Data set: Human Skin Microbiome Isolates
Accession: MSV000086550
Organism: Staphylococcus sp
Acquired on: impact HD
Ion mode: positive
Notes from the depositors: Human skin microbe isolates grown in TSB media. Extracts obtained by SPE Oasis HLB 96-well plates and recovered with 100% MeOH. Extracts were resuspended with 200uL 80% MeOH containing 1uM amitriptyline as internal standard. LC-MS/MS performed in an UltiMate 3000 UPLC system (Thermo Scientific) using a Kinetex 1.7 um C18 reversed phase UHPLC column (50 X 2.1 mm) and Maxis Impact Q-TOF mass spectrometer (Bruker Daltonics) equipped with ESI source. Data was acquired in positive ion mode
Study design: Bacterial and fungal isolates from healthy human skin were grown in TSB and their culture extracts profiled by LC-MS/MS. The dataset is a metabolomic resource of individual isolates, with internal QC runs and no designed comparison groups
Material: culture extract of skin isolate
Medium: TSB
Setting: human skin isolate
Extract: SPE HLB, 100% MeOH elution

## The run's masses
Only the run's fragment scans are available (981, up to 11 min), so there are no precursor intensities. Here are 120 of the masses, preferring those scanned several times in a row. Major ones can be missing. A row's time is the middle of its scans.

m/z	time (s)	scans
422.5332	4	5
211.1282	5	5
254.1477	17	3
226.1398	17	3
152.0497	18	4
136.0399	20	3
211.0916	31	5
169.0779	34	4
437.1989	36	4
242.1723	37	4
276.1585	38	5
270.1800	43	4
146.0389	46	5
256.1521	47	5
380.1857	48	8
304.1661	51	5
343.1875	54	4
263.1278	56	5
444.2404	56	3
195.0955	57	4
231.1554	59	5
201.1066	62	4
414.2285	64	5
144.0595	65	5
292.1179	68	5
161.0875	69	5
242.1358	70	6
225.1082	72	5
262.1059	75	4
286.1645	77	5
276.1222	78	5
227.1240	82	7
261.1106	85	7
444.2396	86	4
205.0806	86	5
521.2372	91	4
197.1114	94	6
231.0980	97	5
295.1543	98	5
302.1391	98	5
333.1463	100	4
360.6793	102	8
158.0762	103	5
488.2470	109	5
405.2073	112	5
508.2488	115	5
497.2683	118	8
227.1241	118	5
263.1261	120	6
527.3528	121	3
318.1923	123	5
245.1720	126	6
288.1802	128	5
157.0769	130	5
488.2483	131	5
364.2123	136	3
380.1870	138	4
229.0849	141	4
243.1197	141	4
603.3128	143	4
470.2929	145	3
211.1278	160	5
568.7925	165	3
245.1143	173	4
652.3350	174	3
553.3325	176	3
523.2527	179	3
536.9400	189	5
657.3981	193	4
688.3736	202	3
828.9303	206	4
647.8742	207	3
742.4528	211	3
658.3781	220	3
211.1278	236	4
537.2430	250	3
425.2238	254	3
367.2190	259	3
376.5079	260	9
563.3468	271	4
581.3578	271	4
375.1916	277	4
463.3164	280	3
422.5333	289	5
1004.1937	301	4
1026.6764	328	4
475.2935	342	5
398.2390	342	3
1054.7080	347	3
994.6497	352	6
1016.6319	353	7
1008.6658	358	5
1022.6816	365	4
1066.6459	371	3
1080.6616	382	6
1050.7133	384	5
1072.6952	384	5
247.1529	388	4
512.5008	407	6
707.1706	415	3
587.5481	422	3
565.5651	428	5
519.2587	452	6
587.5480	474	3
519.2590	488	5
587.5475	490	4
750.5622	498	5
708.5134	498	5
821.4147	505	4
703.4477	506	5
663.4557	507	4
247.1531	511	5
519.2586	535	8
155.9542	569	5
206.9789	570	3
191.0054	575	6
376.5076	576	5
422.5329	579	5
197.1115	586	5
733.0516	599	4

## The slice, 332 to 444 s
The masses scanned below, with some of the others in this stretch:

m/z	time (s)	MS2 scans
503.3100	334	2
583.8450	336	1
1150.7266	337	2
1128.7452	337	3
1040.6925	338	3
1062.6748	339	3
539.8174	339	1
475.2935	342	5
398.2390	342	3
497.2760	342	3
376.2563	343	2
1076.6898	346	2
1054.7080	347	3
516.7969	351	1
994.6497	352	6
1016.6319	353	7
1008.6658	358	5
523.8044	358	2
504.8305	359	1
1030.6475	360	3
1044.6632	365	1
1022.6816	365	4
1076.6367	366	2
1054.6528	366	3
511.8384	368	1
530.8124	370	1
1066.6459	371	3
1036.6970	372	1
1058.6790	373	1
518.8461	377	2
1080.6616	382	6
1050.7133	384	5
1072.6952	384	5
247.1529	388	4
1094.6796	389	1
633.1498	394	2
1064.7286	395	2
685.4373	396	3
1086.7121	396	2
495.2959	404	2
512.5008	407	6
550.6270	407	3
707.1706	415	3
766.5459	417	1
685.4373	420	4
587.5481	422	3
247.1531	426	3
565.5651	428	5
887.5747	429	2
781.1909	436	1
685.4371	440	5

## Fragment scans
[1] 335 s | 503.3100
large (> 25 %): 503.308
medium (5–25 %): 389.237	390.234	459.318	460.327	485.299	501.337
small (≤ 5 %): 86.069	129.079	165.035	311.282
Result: Neutral losses: H2O to 485.299, CO2 to 459.318. Formula: undetermined. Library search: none.

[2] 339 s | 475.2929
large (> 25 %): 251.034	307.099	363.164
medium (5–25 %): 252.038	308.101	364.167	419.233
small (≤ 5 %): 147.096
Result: Best ion formula, uncertain: C26H35N8O+. This ion alone may not settle the call.

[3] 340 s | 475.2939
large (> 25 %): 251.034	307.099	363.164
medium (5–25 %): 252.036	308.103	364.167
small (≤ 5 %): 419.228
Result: Best ion formula, uncertain: C26H35N8O+. This ion alone may not settle the call. Much of the strong signal is not assigned to this ion.

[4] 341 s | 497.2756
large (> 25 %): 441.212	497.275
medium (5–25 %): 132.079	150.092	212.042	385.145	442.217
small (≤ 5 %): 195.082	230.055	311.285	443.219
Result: Best ion formula, uncertain: C26H34N8NaO+. This scan alone may not settle the call. (p = 0.78).
Fragment ions: 497.275 precursor; 441.212 C22H26N8NaO+ (loss of C4H8); 212.042 C7H5N6NaO+•

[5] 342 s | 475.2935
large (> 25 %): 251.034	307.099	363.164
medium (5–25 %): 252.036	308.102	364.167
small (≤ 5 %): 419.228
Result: Best ion formula, uncertain: C26H35N8O+. This ion alone may not settle the call. Much of the strong signal is not assigned to this ion.

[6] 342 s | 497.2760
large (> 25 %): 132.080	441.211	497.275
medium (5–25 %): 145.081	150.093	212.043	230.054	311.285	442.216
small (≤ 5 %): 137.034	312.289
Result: Best ion formula, uncertain: C26H34N8NaO+. This scan alone may not settle the call.

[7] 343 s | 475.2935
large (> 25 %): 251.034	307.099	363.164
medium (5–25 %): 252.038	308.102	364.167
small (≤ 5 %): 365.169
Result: Best ion formula, uncertain: C26H35N8O+. This ion alone may not settle the call. Much of the strong signal is not assigned to this ion.

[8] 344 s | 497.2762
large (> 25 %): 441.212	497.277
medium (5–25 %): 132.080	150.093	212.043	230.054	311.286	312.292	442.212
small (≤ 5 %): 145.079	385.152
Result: Best ion formula, uncertain: C27H37N4O5+. This scan alone may not settle the call.

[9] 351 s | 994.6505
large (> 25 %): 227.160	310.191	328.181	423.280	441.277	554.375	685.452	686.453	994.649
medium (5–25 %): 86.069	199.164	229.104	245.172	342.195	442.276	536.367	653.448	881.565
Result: Formula: undetermined. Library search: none.

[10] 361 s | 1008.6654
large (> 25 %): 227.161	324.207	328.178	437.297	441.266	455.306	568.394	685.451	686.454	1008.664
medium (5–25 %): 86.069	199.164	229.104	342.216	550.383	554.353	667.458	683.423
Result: Formula: undetermined. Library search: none. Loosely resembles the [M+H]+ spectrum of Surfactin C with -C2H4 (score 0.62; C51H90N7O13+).

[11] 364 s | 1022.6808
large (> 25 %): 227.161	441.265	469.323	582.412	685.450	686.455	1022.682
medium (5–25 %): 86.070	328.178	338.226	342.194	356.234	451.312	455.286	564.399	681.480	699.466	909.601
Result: Formula: undetermined. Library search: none. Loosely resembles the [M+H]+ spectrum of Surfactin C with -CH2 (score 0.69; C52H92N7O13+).

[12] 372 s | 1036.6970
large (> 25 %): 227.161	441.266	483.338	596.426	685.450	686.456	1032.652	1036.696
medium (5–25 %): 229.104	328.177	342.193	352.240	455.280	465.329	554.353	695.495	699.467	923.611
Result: Formula: undetermined. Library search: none. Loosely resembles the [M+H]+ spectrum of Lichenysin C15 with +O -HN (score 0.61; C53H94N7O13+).

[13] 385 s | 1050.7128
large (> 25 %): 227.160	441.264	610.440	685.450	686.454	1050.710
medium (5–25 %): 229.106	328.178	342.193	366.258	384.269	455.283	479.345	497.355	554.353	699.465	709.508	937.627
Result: Formula: undetermined. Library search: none. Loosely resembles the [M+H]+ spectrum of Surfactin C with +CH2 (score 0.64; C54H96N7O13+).

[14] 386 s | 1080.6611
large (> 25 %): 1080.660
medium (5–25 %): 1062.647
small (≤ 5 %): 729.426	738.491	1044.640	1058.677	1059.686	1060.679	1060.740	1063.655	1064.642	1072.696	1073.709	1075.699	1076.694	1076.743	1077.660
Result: Neutral losses: H2O to 1062.647, 2 H2O to 1044.640. Formula: undetermined. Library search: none.

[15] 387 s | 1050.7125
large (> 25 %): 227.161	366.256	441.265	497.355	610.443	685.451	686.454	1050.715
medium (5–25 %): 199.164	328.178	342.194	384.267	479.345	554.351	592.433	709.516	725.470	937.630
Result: Formula: undetermined. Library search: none. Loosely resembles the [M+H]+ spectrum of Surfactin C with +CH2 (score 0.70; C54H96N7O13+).

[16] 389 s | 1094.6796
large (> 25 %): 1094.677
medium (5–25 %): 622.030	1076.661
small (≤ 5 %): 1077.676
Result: Best ion formula, uncertain: C58H92N7O13+. This scan alone may not settle the call. (p = 0.69).
Ranked candidates for C58H91N7O13 [M+H]+: CNCC(CC(c1c[nH]cn1)C1NC(=O)C2(CCCC2)C1CC1C(O)C(OC2OCC(O)C(O)C2O)C(C)(CO)C2CCC3(C)C(CC=C4C5CC(C)(CO)CCC5(C(=O)O)C(CO)C(Cc5cnc[nH]5)C43C)C12C)C(N)O: 11%; something else: 89%
Fragment ions: 1094.677 precursor; 1077.676 C58H91N7O12+•; 1076.661 C58H90N7O12+ (loss of H2O)

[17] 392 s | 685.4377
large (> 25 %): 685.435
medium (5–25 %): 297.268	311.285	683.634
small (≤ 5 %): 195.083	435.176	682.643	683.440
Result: Best ion formula, uncertain: C42H63NaO4P+. This scan alone may not settle the call.

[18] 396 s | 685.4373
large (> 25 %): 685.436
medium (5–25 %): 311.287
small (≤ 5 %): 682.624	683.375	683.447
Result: Best ion formula, uncertain: C42H63NaO4P+. This scan alone may not settle the call.

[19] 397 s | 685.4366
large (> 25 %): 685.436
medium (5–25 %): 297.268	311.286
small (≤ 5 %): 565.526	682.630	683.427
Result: Best ion formula, uncertain: C42H63NaO4P+. This scan alone may not settle the call. (p = 0.77)

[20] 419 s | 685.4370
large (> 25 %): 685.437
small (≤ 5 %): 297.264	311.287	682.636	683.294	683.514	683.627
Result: Composition C42H63NaO4P+; not identified further. This ion alone may not settle the call.

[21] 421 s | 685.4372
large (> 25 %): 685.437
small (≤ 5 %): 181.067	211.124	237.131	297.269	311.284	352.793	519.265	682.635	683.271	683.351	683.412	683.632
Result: Best ion formula, uncertain: C37H67O7P2+. This scan alone may not settle the call.

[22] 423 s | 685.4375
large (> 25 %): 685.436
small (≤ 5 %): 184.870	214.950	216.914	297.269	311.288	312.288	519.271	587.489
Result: Best ion formula, uncertain: C37H67O7P2+. This scan alone may not settle the call.

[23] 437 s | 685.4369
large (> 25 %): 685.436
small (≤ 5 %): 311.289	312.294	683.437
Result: Best ion formula, uncertain: C37H67O7P2+. This scan alone may not settle the call.

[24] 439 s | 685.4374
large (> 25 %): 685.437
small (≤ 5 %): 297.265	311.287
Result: Best ion formula, uncertain: C37H67O7P2+. This scan alone may not settle the call.

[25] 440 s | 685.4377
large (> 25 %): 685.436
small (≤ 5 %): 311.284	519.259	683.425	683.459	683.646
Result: Best ion formula, uncertain: C37H67O7P2+. This scan alone may not settle the call.

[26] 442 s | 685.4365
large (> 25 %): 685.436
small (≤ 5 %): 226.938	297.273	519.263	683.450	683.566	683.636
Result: Composition C42H63NaO4P+; not identified further. This ion alone may not settle the call.

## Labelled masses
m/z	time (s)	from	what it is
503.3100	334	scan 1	not assigned
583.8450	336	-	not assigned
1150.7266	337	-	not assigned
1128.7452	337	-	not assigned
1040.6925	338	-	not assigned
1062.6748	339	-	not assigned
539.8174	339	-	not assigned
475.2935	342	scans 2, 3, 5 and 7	tentatively C26H35N8O+
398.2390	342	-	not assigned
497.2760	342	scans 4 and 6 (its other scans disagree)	tentatively C26H34N8NaO+
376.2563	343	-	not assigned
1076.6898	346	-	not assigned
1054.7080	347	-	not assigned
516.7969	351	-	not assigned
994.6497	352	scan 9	not assigned
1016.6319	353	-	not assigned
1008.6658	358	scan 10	not assigned
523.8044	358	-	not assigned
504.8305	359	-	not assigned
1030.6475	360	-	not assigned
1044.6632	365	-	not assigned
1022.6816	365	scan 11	not assigned
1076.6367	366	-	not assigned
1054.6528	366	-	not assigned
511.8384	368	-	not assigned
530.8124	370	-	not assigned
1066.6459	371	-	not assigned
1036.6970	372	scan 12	not assigned
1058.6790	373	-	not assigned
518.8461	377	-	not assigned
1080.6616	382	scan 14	not assigned
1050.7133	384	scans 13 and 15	not assigned
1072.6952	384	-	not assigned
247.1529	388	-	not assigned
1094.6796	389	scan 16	tentatively C58H92N7O13+
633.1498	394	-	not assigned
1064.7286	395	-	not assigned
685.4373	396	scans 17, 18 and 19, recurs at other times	tentatively C42H63NaO4P+ (perhaps background, or a peak's tail)
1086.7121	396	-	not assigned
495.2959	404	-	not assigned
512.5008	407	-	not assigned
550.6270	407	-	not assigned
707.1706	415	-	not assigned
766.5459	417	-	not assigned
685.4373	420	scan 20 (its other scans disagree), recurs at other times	probably C42H63NaO4P+ (perhaps background, or a peak's tail)
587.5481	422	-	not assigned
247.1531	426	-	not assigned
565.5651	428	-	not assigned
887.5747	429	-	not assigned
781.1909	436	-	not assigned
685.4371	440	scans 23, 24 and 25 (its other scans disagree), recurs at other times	tentatively C37H67O7P2+ (perhaps background, or a peak's tail)